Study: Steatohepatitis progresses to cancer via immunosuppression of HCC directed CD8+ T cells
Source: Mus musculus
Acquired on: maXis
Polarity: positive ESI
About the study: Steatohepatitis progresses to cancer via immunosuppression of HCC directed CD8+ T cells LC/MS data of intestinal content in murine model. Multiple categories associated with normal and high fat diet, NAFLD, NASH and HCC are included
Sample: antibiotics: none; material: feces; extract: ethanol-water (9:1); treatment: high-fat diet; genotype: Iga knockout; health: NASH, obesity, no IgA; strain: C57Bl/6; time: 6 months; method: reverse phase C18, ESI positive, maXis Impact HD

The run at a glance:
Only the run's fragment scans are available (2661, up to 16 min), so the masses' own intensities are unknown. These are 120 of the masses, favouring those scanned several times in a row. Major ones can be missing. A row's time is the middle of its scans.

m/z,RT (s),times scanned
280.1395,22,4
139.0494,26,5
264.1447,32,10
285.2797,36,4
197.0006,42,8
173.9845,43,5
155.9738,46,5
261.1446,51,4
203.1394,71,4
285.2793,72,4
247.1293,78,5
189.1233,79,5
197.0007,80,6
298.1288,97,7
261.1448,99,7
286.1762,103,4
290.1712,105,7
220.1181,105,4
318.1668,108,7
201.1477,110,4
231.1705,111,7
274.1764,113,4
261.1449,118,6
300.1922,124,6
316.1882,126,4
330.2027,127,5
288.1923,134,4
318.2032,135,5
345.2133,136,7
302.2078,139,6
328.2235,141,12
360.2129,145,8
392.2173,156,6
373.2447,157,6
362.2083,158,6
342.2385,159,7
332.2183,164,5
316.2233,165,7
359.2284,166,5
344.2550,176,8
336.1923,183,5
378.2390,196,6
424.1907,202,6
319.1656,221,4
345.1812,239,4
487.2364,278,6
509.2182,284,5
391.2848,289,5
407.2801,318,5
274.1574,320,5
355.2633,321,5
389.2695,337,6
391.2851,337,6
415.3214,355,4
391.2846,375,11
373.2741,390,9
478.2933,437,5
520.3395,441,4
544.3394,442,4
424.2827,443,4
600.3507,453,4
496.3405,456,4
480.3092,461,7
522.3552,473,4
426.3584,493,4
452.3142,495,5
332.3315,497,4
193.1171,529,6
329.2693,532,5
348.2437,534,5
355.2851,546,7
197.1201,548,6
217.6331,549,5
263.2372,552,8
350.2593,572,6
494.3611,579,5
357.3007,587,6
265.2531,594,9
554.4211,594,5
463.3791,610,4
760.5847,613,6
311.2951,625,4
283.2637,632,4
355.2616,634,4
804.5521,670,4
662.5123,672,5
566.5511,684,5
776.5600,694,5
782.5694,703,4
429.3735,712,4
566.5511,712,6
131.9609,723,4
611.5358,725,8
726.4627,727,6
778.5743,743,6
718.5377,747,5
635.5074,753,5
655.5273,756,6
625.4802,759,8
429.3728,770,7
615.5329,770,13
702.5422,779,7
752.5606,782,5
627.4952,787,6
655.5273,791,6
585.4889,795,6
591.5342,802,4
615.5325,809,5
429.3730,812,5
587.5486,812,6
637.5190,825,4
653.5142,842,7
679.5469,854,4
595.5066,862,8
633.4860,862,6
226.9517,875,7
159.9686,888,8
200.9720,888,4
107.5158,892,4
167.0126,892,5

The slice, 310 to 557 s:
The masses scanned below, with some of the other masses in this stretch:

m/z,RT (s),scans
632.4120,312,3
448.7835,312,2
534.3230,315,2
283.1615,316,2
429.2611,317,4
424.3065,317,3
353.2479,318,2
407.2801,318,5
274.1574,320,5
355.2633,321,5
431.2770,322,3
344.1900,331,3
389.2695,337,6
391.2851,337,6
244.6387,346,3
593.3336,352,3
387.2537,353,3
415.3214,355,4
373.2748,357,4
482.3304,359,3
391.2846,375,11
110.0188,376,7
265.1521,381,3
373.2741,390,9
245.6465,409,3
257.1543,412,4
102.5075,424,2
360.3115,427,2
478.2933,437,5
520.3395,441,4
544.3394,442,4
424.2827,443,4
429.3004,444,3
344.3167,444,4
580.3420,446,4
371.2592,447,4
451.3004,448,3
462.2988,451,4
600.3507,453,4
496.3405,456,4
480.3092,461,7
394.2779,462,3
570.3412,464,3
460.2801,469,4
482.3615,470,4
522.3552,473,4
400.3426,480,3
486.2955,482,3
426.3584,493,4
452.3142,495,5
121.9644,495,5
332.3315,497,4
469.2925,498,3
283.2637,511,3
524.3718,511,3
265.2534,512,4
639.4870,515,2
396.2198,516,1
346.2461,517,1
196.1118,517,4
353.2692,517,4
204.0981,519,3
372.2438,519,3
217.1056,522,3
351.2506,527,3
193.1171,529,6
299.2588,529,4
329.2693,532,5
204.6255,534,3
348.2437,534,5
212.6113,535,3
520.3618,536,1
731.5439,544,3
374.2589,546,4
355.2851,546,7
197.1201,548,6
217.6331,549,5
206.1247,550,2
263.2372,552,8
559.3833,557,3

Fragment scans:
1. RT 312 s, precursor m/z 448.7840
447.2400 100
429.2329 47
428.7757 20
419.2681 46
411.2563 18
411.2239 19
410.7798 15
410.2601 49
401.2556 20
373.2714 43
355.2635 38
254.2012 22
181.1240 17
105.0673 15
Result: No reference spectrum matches. No formula scored well. Losses from the precursor: HF to 428.7757.

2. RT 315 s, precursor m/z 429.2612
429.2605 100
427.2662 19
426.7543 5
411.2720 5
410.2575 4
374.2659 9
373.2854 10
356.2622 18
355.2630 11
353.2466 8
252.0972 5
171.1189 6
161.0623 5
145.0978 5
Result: Tentative composition C24H38NaO5+.

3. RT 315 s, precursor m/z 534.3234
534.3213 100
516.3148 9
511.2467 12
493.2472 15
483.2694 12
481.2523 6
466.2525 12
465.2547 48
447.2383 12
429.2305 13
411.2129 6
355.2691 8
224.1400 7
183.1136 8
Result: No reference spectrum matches. No formula scored well.

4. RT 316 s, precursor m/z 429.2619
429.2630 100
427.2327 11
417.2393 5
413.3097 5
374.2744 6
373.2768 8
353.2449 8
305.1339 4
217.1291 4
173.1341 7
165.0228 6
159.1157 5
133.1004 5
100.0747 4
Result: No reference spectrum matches. No formula scored well. Low-mass fragments fit 159.1157 C12H15+, 133.1004 C10H13+.

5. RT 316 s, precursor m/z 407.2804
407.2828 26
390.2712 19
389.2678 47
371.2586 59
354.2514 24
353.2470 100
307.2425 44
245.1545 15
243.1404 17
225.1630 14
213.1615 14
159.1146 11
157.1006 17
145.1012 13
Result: Likely 3-alpha-7-beta-12-keto, CC(CCC(=O)O)C1CCC2C3C(O)CC4CC(O)CCC4(C)C3CC(=O)C12C or a close isomer (C24H38O5, [M+H]+). This scan alone may not settle the call.
Ranked candidates for C24H38O5 [M+H]+: 3-alpha-7-beta-12-keto, CC(CCC(=O)O)C1CCC2C3C(O)CC4CC(O)CCC4(C)C3CC(=O)C12C 35% | 3alpha,9alpha-Dihydroxy-11-oxo-5beta-cholan-24-oic Acid, CC(CCC(=O)O)C1CCC2C3CCC4CC(O)CCC4(C)C3(O)C(=O)CC12C 10% | 3alpha,12beta-Dihydroxy-11-oxo-5beta-cholan-24-oic Acid, CC(CCC(=O)O)C1CCC2C3CCC4CC(O)CCC4(C)C3C(=O)C(O)C12C 9% | CC(CCC(=O)O)C1CCC2C3C(O)CC4CC(O)CCC4(C)C3C(=O)CC12C 6% | CC(CCC(=O)O)C1CC(=O)C2C3CCC4CC(O)CCC4(C)C3CC(O)C12C 4% | not listed 36%
Peaks: m/z 145.1012 C11H13+ | m/z 157.1006 C12H13+ | m/z 307.2425 C23H31+ | m/z 353.2470 C24H33O2+ (3 H2O lost) | m/z 371.2586 C24H35O3+ (2 H2O lost) | m/z 389.2678 C24H37O4+ (H2O lost) | m/z 407.2828 C24H39O5+ (precursor)

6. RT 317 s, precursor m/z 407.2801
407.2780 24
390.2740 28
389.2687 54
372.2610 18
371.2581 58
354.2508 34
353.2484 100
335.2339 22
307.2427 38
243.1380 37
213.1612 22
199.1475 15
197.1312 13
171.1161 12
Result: Composition C24H39O5+; not identified further. This scan alone may not settle the call.

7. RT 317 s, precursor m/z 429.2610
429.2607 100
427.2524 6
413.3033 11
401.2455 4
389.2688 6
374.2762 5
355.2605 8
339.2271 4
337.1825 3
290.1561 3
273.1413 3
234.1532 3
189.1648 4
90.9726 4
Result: Comes out with scan 5, and together they fit one molecule, C24H38O5, as [M+H]+ there and [M+Na]+ here. The ion is then C24H38NaO5+.

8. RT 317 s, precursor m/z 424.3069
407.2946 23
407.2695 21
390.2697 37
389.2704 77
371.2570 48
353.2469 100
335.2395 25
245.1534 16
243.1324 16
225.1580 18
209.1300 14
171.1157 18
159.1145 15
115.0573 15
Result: Comes out with scan 5, and the two masses fit one molecule, C24H38O5, as [M+H]+ there and [M+NH4]+ here. The ion is then C24H42NO5+.

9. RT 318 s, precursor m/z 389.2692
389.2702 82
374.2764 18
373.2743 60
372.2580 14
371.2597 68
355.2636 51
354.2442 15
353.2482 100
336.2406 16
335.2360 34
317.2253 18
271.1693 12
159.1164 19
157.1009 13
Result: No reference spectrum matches. No formula scored well. Losses from the precursor: 2 H2O to 353.2482, 3 H2O to 335.2360. Low-mass fragments fit 159.1164 C12H15+, 157.1009 C12H13+.

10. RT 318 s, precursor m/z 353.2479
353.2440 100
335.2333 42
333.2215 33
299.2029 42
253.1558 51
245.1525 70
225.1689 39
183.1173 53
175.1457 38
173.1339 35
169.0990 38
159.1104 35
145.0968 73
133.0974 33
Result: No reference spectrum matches. No formula scored well. Low-mass fragments fit 145.0968 C6H13N2O2+.

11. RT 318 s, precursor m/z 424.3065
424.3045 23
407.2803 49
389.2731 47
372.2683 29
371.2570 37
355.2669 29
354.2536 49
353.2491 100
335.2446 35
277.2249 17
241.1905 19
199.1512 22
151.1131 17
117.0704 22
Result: Appears at about the same time as scan 5, and together they fit one molecule, C24H38O5, as [M+H]+ there and [M+NH4]+ here. So this ion is probably C24H42NO5+.

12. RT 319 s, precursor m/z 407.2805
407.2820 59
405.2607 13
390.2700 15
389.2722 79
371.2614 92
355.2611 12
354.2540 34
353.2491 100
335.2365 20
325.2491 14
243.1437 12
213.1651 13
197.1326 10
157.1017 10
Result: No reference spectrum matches. No formula scored well.

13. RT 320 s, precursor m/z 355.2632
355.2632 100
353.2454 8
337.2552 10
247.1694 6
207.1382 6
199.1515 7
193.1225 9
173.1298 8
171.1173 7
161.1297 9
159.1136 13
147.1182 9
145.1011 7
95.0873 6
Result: Composition C24H35O2+; not identified further.

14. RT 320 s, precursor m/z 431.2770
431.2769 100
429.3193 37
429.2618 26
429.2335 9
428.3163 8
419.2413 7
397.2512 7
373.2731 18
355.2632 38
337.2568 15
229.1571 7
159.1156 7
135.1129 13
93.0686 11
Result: Tentative composition C24H40NaO5+.

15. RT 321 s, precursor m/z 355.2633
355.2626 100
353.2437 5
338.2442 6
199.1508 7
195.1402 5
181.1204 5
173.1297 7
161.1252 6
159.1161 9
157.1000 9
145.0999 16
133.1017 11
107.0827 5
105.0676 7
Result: Composition C24H35O2+; not identified further.

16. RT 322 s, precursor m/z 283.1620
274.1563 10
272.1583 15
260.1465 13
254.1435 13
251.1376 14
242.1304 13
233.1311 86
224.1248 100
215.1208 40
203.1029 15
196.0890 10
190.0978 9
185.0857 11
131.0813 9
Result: Tentative composition C12H24N2NaO4+. This scan alone may not settle the call. Some main peaks are unassigned, so the spectrum may be mixed.

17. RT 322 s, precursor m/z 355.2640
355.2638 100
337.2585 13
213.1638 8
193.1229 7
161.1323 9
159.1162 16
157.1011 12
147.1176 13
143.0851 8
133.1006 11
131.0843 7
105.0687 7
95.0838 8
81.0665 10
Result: Composition C24H35O2+; not identified further.

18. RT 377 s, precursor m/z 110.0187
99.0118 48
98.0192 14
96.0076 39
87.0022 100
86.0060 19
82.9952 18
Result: Likely inorganic or metal-containing ion.

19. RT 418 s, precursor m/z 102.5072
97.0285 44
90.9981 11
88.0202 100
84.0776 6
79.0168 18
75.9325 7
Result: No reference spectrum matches. No formula scored well.

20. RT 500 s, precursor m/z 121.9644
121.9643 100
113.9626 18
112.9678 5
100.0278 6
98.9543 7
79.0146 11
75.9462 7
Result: Likely inorganic or metal-containing ion.

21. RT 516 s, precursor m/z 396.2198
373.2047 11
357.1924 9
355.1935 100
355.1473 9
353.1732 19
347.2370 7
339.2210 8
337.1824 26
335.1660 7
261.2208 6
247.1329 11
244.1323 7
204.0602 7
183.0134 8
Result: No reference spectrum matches. Ranked ion formulas (unconfirmed): C21H34NO4S+ 0.13.

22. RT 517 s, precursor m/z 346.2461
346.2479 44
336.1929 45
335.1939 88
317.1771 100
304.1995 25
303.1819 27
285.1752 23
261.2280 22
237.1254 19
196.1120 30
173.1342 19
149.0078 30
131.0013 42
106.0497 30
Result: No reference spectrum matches. No formula scored well. Low-mass fragments fit 106.0497 C3H8NO3+.

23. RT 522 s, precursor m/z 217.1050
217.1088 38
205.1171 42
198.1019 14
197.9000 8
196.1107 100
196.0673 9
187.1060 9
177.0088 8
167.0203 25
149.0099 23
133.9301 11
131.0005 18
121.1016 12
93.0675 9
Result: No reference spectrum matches. No formula scored well.

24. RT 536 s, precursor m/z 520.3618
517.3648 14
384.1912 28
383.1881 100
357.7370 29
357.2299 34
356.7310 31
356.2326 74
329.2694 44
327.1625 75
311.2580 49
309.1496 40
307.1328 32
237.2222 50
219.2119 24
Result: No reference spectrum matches. No formula scored well.

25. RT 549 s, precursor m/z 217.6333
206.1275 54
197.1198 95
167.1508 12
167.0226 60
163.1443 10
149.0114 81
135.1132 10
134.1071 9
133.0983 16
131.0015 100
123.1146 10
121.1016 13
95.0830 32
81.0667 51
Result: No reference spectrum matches. No formula scored well.

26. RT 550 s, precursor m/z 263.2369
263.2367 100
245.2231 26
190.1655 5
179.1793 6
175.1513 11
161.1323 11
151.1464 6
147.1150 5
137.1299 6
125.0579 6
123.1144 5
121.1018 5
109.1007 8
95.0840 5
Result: Composition C18H31O+; not identified further. May be an in-source fragment.

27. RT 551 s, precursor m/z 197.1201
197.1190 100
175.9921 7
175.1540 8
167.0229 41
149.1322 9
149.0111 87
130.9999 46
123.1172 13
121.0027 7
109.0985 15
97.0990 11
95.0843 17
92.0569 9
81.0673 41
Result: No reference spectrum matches. No formula scored well.

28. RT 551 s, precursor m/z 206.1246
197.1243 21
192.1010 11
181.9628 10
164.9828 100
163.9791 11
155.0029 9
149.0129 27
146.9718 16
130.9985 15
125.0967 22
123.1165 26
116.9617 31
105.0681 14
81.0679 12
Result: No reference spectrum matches. No formula scored well.

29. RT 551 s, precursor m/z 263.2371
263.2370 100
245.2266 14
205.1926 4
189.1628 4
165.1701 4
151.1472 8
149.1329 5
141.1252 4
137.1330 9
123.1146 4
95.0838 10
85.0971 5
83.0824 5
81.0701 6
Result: Composition C18H31O+; not identified further. May be an in-source fragment.

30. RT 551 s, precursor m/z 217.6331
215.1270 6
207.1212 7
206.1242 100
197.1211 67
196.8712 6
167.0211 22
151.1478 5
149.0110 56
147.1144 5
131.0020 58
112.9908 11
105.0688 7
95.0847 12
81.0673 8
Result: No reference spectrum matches. No formula scored well.

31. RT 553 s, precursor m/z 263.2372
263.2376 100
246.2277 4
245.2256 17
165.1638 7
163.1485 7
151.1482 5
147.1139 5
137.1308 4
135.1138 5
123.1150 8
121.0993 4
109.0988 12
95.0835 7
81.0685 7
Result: Composition C18H31O+; not identified further. This scan alone may not settle the call.

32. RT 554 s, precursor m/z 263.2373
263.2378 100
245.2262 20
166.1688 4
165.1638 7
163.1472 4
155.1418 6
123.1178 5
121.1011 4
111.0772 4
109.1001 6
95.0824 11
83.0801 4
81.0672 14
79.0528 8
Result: Composition C18H31O+; not identified further. This scan alone may not settle the call.

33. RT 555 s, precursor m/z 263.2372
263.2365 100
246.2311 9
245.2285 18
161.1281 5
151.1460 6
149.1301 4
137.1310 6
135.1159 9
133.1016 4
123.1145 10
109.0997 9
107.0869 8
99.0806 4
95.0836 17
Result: Composition C18H31O+; not identified further. This scan alone may not settle the call.

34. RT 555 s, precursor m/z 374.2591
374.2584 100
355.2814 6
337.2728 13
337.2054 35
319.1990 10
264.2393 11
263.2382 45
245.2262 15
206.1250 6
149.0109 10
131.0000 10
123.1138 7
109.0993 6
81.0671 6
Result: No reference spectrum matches. No formula scored well.

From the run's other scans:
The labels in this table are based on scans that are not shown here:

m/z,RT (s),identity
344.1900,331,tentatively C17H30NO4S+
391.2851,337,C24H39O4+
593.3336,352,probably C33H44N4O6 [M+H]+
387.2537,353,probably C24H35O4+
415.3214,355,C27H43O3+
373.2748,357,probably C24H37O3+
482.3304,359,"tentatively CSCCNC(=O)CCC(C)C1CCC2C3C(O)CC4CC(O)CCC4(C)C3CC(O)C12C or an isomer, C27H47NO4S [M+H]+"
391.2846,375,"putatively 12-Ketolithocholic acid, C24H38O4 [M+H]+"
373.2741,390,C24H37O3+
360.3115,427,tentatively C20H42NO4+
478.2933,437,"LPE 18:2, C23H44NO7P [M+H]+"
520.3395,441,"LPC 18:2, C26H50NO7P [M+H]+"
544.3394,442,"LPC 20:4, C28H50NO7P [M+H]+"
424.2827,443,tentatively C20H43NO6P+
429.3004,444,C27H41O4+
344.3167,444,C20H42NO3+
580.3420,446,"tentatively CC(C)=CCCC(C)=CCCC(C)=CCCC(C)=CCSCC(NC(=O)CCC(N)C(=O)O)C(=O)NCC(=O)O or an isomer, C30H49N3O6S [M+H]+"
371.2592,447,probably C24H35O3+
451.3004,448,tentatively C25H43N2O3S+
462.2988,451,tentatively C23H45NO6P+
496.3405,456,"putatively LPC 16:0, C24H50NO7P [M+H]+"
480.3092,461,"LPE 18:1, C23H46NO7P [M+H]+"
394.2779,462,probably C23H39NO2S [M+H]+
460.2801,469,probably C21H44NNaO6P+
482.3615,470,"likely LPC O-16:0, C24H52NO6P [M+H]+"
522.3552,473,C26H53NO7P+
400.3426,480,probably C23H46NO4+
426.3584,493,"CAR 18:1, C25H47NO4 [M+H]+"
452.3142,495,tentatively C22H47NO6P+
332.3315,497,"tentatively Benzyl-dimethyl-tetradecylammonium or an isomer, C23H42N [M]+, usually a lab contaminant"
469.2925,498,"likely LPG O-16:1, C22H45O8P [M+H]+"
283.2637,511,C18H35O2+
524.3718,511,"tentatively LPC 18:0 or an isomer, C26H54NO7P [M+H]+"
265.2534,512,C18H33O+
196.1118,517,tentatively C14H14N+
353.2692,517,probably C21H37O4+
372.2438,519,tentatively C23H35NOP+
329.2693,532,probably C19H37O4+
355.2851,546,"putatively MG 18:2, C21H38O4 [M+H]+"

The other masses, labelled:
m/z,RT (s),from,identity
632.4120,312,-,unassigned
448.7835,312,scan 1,unassigned
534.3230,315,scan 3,unassigned
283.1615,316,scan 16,tentatively C12H24N2NaO4+ (the spectrum may be mixed)
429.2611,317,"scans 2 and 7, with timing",probably [M+Na]+ of the molecule that gives 407.2801 (likely 3-alpha-7-beta-12-keto or an isomer)
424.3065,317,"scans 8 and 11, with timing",probably [M+NH4]+ of the molecule that gives 407.2801 (likely 3-alpha-7-beta-12-keto or an isomer)
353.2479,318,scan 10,unassigned
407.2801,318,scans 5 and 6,"likely 3-alpha-7-beta-12-keto or an isomer, C24H38O5 [M+H]+"
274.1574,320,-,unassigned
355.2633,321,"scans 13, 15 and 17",probably C24H35O2+
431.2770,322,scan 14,tentatively C24H40NaO5+
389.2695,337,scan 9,unassigned
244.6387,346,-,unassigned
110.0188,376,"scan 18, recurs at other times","probably an inorganic or metal-containing ion (perhaps background, or a peak's tail)"
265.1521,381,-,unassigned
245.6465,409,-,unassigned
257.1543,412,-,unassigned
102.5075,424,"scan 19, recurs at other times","unassigned (perhaps background, or a peak's tail)"
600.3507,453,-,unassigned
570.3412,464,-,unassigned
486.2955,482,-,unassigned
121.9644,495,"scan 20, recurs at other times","probably an inorganic or metal-containing ion (perhaps background, or a peak's tail)"
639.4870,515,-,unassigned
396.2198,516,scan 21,unassigned
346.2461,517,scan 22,unassigned
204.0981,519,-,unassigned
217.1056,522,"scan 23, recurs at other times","unassigned (perhaps background, or a peak's tail)"
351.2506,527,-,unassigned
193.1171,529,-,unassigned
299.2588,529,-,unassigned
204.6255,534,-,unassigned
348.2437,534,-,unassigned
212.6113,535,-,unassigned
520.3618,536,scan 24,unassigned
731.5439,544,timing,probably [2M+Na]+ of the molecule that gives 355.2851 (putatively MG 18:2)
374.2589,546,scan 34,unassigned
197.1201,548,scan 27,unassigned
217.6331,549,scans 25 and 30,unassigned
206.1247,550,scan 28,unassigned
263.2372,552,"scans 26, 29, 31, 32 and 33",probably C18H31O+
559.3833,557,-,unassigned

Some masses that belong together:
- At 318 s, 3 masses probably come from one molecule, likely 3-alpha-7-beta-12-keto or an isomer (C24H38O5): 407.2801 [M+H]+, 429.2611 [M+Na]+ and 424.3065 [M+NH4]+.
- At 546 s, 2 masses probably come from one molecule, putatively MG 18:2 (C21H38O4): 355.2851 [M+H]+ and 731.5439 [2M+Na]+.